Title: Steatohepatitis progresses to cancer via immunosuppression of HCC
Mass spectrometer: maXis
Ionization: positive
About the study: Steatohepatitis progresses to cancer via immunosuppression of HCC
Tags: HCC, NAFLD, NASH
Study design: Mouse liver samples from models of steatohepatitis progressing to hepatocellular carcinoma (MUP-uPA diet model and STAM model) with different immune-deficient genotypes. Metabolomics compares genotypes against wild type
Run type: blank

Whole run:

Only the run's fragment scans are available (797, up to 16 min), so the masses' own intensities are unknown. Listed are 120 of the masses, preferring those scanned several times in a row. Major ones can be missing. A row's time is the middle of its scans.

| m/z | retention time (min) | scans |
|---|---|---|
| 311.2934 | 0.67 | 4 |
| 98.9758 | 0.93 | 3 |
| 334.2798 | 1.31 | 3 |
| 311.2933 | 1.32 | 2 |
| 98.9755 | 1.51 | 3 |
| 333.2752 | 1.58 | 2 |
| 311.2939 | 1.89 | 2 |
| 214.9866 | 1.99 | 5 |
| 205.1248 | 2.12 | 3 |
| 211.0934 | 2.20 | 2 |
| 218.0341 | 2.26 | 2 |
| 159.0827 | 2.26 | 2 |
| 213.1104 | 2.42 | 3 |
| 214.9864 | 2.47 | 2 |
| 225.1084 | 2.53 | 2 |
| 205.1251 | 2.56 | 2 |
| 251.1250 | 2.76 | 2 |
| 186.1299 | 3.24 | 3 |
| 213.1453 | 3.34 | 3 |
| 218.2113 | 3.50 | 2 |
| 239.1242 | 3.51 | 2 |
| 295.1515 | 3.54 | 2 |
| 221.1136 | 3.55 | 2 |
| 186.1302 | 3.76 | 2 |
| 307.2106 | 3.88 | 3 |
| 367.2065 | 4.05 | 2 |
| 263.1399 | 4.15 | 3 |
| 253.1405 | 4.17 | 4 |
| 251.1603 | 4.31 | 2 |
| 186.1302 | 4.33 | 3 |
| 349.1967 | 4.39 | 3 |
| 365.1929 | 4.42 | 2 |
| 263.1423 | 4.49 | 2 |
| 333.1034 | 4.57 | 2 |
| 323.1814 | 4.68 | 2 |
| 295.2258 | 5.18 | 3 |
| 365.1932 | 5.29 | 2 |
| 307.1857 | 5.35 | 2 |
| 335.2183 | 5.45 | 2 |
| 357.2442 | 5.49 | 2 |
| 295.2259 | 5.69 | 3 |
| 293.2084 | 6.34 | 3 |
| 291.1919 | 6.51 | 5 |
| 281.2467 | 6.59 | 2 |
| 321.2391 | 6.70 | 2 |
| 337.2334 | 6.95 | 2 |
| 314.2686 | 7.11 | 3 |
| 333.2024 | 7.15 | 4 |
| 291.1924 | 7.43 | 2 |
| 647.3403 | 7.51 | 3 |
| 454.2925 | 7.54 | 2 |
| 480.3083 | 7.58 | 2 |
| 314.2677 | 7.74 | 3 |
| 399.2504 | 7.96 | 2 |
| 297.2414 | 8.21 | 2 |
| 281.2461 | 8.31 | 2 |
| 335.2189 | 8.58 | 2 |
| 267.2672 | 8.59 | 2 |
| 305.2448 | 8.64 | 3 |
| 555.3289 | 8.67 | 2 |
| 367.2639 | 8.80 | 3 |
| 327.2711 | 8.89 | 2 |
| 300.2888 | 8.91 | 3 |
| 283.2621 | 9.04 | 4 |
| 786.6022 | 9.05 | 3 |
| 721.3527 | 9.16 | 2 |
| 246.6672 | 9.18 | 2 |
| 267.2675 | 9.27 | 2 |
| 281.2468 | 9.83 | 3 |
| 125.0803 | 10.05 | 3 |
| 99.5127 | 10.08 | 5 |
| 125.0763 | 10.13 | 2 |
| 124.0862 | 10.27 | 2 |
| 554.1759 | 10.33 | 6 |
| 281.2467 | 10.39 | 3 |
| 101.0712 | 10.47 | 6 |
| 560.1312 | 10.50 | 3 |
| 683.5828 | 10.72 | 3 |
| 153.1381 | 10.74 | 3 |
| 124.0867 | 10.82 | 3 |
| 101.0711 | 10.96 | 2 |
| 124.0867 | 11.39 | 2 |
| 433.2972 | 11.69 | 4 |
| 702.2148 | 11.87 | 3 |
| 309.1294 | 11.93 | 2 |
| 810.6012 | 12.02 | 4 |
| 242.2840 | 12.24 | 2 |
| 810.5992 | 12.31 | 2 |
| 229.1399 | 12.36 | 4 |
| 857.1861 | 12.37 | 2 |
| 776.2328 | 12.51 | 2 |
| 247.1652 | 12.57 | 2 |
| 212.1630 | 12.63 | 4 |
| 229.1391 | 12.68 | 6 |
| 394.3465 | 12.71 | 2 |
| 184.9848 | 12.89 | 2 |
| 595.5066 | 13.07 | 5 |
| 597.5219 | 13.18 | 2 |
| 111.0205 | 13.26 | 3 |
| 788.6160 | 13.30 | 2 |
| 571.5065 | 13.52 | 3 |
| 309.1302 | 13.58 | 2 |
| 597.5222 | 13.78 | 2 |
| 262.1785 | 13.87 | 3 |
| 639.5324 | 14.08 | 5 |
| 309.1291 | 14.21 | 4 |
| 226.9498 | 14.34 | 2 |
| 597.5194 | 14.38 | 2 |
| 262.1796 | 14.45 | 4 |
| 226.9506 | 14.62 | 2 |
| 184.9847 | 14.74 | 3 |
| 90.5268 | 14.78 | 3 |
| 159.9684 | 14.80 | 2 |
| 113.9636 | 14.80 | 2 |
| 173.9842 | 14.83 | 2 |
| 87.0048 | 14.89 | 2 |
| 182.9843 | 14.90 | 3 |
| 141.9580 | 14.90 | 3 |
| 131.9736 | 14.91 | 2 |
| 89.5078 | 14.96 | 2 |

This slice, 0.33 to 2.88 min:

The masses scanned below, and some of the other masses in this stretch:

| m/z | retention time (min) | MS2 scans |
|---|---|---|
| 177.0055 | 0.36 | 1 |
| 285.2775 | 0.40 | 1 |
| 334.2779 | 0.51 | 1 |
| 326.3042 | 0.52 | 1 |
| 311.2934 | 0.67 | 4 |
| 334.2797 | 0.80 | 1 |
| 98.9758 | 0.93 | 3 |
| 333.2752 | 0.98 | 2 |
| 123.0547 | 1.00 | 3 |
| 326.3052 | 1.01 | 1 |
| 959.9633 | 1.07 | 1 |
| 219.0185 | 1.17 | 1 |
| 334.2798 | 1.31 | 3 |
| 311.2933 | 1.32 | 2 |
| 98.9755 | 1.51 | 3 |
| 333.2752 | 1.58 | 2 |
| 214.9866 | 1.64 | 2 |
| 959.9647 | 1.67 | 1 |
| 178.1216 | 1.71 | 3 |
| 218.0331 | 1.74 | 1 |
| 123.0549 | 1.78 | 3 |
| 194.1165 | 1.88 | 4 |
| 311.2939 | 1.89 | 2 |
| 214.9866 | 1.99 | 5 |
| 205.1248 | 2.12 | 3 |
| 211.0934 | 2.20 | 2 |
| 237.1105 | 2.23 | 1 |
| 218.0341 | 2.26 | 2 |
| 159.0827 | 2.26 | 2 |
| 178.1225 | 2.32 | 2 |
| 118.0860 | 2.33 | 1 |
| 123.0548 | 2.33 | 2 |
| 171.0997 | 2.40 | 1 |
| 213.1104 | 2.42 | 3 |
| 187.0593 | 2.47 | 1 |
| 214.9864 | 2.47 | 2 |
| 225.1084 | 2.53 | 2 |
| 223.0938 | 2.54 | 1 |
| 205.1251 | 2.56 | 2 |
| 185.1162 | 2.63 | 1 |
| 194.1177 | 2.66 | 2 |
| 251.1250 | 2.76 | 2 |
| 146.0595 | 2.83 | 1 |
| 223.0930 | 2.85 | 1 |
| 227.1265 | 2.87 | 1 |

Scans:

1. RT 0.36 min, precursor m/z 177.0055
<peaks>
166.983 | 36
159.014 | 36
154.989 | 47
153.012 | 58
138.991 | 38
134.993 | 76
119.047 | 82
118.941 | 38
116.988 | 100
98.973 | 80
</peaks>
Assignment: Best ion formula, uncertain: C6H6KN2O2+. This ion alone may not settle the call. Some main peaks are unassigned, so the spectrum may be mixed.

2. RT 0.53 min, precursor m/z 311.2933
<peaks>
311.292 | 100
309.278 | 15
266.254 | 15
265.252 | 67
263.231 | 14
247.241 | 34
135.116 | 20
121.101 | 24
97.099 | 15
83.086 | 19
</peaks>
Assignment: The ion is C20H39O2+. Likely class: Fatty Acyls. May be an in-source fragment.
Peaks:
  83.086 C6H11+
  97.099 C7H13+
  121.101 C9H13+
  135.116 C10H15+
  247.241 C18H31+
  265.252 C18H33O+
  311.292 precursor

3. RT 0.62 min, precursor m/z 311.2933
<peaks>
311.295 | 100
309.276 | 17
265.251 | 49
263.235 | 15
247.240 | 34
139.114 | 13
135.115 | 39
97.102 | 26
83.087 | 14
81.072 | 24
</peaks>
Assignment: Ion C20H39O2+, likely [M+H]+ of C20H38O2; structure open. Likely class: Fatty Acyls.
Peaks:
  97.102 C7H13+
  135.115 C10H15+
  247.240 C18H31+
  263.235 C18H31O+
  265.251 C18H33O+
  311.295 precursor

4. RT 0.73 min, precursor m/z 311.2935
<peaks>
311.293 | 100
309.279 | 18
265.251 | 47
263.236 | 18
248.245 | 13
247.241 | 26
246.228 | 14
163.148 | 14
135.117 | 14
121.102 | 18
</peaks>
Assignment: Ion C20H39O2+, likely [M+H]+ of C20H38O2; structure open.
Peaks:
  121.102 C9H13+
  135.117 C10H15+
  163.148 C12H19+
  247.241 C18H31+
  263.236 C18H31O+
  265.251 C18H33O+
  311.293 precursor

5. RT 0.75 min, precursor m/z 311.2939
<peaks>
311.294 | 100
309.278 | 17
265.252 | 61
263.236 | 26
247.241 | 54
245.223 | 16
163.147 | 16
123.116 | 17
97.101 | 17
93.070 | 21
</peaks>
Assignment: Ion C20H39O2+, likely [M+H]+ of C20H38O2; structure open. Likely class: Fatty Acyls.
Peaks:
  93.070 C7H9+
  97.101 C7H13+
  123.116 C9H15+
  163.147 C12H19+
  247.241 C18H31+
  263.236 C18H31O+
  265.252 C18H33O+
  311.294 precursor

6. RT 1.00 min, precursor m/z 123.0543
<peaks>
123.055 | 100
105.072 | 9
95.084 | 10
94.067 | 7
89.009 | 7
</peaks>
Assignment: Best ion formula, uncertain: C6H7N2O+. A better scan would help confirm this.

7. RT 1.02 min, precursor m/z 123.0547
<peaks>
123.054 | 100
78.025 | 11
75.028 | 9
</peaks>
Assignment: Best ion formula, uncertain: C6H7N2O+. A better scan would help confirm this.

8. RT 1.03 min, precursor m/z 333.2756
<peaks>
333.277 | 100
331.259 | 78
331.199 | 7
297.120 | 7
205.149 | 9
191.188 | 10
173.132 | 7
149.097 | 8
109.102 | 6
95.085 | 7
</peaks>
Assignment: Best ion formula, uncertain: C22H37O2+. A better scan would help confirm this.

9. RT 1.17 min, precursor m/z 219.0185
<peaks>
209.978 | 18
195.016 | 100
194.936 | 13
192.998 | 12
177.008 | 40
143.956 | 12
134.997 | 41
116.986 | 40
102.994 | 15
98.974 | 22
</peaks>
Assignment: Losses from the precursor: C2H2O to 177.008. Ranked ion formulas (unconfirmed): C5H7N4O4S+ 0.09.

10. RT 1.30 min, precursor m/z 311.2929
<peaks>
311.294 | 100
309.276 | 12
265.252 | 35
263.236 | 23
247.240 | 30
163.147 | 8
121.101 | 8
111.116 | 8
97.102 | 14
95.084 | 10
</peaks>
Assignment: Lipid FA 18:1 ethyl ester (C20H38O2, [M+H]+); chains and positions are not fixed.
Peaks:
  95.084 C7H11+
  97.102 C7H13+
  111.116 C8H15+
  121.101 C9H13+
  163.147 C12H19+
  247.240 C18H31+
  263.236 C18H31O+
  265.252 C18H33O+
  311.294 precursor

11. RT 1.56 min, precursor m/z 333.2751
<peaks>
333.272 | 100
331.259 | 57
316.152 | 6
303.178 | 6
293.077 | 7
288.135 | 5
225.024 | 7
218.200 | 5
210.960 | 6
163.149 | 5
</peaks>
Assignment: The ion is C20H38NaO2+. This ion alone may not settle the call.

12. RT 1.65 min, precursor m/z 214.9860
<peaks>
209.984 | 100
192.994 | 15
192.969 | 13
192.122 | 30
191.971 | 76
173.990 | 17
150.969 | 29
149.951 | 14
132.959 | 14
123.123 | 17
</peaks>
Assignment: Reads as inorganic or metal-containing ion. A better scan would help confirm this.

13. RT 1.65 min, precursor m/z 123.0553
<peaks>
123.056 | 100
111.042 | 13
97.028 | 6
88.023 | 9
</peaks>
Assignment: Best ion formula, uncertain: C6H7N2O+.

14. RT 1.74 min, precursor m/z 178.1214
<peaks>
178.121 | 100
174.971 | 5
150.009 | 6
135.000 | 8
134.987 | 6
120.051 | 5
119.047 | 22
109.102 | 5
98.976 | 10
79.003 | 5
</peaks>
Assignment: Best ion formula, uncertain: C11H16NO+. A better scan would help confirm this.

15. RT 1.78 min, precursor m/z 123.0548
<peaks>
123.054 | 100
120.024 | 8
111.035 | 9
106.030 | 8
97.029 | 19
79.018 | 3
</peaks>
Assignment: Ion C6H7N2O+, likely [M+H]+ of C6H6N2O; structure open.

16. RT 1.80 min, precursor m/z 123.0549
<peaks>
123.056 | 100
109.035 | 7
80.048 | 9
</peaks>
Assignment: [M+H]+ of C6H6N2O, probably Nicotinamide, NC(=O)c1cccnc1. A better scan would help confirm this.
Ranked candidates for C6H6N2O [M+H]+:
  Nicotinamide, NC(=O)c1cccnc1, p=73%
  something else, p=27%
Peaks:
  80.048 C5H6N+
  123.056 precursor

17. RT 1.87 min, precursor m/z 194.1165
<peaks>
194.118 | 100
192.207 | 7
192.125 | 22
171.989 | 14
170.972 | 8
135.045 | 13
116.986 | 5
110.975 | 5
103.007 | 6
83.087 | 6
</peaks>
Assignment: Best ion formula, uncertain: C11H16NO2+. A better scan would help confirm this.

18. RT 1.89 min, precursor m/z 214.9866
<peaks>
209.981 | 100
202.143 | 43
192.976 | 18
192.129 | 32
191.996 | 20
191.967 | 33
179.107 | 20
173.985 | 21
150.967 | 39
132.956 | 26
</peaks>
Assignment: Reads as inorganic or metal-containing ion. A better scan would help confirm this.

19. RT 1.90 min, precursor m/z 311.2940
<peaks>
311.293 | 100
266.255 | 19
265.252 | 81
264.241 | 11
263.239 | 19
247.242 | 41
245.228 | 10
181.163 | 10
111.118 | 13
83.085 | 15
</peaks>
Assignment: Ion C20H39O2+, likely [M+H]+ of C20H38O2; structure open. Likely class: Fatty Acyls.
Peaks:
  83.085 C6H11+
  111.118 C8H15+
  245.228 C18H29+
  247.242 C18H31+
  263.239 C18H31O+
  265.252 C18H33O+
  311.293 precursor

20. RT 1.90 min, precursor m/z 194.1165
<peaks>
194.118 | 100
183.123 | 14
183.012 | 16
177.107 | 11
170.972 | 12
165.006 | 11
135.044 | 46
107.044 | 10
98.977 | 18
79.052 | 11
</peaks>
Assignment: Best ion formula, uncertain: C11H16NO2+. A better scan would help confirm this.

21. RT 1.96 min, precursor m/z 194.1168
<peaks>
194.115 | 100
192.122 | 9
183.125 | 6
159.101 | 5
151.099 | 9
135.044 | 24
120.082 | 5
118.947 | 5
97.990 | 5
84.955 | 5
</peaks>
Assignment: Ion C11H16NO2+, likely [M+H]+ of C11H15NO2; structure open.

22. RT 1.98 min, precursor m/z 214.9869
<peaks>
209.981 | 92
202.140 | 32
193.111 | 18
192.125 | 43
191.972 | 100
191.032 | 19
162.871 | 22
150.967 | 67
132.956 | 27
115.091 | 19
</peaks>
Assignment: Reads as inorganic or metal-containing ion. A better scan would help confirm this.

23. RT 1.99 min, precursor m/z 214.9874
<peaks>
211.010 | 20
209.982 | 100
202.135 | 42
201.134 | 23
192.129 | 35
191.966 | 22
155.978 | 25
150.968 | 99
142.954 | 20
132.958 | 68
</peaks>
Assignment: Reads as inorganic or metal-containing ion. A better scan would help confirm this.

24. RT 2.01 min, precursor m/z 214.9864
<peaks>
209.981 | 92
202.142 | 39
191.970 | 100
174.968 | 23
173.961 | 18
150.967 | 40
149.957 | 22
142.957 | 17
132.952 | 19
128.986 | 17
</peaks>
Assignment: Reads as inorganic or metal-containing ion. A better scan would help confirm this.

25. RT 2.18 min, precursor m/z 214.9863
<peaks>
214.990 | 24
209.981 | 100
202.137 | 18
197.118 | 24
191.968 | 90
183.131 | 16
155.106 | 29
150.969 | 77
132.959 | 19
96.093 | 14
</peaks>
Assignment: Reads as inorganic or metal-containing ion. A better scan would help confirm this.

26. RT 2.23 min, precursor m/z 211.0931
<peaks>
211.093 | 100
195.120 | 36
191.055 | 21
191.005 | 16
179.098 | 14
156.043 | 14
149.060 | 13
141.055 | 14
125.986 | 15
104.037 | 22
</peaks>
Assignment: Unassigned.

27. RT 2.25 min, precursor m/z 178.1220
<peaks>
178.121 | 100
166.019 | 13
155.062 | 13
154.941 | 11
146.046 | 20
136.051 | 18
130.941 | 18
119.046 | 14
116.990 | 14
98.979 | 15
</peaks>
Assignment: Best ion formula, uncertain: C11H16NO+. A better scan would help confirm this. Some main peaks are unassigned, so the spectrum may be mixed.

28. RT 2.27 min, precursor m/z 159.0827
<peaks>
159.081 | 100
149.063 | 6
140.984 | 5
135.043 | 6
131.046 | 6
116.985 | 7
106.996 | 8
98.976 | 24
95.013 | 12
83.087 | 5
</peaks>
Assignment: Low-mass fragments fit 83.087 C6H11+.

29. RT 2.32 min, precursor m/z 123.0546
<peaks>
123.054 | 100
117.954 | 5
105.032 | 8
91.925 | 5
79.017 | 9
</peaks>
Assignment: Best ion formula, uncertain: C6H7N2O+.

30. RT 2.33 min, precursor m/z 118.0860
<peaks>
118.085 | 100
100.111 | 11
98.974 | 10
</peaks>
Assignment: The ion is C5H12NO2+. May be an in-source fragment.

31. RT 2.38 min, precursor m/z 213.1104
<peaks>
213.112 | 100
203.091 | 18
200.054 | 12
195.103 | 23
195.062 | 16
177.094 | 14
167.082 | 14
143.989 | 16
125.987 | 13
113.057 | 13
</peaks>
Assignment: Unknown.

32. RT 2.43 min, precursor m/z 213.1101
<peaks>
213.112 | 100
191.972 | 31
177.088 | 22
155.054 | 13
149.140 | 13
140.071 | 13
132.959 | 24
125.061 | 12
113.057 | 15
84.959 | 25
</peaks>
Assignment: Losses from the precursor: 2 H2O to 177.088. Low-mass fragments fit 149.140 C5H17N4O+.

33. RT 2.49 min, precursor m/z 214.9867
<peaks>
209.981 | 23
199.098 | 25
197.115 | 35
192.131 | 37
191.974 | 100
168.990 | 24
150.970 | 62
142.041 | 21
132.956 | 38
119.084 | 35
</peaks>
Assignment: Losses from the precursor: CH2O2 + H2O to 150.970.

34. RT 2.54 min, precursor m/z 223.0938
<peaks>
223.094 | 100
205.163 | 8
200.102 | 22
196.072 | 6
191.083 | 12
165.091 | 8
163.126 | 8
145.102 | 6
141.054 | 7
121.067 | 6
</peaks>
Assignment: Unassigned.

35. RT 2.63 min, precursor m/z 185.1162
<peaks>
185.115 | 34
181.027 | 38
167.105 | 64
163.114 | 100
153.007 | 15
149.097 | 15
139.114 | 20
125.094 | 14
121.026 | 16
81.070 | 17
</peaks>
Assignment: Best ion formula, uncertain: C10H17O3+. This spectrum alone may not be enough to confirm it. Some main peaks are unassigned, so the spectrum may be mixed.

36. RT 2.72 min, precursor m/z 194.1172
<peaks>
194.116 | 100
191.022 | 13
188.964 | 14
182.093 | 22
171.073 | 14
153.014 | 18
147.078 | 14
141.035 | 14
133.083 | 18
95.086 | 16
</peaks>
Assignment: Best ion formula, uncertain: C11H16NO2+. A better scan would help confirm this.

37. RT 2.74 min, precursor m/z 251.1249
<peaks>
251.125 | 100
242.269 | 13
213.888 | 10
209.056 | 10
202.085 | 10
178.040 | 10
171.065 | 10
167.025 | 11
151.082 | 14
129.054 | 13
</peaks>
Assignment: Best ion formula, uncertain: C12H20NaO4+. A better scan would help confirm this.

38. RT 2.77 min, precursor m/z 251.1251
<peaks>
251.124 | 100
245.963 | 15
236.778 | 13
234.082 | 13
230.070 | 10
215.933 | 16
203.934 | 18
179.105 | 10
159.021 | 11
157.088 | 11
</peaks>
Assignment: Best ion formula, uncertain: C12H20NaO4+. A better scan would help confirm this. Some main peaks are unassigned, so the spectrum may be mixed.

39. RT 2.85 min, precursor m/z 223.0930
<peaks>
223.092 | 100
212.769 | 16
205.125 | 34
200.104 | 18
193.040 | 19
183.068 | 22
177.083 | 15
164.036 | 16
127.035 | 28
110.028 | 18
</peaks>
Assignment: No annotation.

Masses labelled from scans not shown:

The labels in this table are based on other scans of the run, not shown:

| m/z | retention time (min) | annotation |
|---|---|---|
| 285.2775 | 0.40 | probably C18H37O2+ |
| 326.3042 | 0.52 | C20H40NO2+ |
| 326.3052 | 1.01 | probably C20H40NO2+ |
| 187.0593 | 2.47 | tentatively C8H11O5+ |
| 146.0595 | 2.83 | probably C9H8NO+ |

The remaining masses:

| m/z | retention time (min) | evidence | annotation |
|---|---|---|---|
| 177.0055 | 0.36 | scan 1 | tentatively C6H6KN2O2+ (the spectrum may be mixed) |
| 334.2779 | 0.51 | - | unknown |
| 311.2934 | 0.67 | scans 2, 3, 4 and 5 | probably C20H38O2 [M+H]+ |
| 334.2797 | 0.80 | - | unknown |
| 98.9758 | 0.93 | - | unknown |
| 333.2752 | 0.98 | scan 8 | tentatively C22H37O2+ |
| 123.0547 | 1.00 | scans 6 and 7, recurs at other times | tentatively C6H7N2O+ (perhaps background, or a peak's tail) |
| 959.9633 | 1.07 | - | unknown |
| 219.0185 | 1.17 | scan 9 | unknown |
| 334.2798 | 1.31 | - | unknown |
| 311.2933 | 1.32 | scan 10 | FA 18:1 ethyl ester, C20H38O2 [M+H]+ |
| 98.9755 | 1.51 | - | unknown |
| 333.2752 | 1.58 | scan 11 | probably C20H38NaO2+ |
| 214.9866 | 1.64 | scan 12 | probably an inorganic or metal-containing ion |
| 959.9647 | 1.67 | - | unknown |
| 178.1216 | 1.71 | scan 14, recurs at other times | tentatively C11H16NO+ (perhaps background, or a peak's tail) |
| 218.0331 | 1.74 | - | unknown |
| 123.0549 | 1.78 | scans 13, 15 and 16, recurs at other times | likely Nicotinamide, C6H6N2O [M+H]+ (perhaps background, or a peak's tail) |
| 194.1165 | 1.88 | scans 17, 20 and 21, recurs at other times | probably C11H15NO2 [M+H]+ (perhaps background, or a peak's tail) |
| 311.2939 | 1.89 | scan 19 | probably C20H38O2 [M+H]+ |
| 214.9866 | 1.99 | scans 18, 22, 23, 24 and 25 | probably an inorganic or metal-containing ion |
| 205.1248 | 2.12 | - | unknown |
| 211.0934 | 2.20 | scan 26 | unknown |
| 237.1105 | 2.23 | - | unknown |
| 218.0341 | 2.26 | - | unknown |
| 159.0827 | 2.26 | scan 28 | unknown |
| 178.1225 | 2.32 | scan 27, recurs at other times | tentatively C11H16NO+ (the spectrum may be mixed) (perhaps background, or a peak's tail) |
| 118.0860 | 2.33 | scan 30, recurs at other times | probably C5H12NO2+ (perhaps background, or a peak's tail) |
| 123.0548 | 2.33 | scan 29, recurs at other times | tentatively C6H7N2O+ (perhaps background, or a peak's tail) |
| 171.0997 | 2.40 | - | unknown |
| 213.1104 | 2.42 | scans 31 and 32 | unknown |
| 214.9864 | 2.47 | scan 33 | unknown |
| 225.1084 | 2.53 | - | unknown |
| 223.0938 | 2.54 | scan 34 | unknown |
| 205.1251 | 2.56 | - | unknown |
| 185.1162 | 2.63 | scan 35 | tentatively C10H17O3+ (the spectrum may be mixed) |
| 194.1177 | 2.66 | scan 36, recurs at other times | tentatively C11H16NO2+ (perhaps background, or a peak's tail) |
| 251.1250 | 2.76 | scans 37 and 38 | tentatively C12H20NaO4+ |
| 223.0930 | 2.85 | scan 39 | unknown |
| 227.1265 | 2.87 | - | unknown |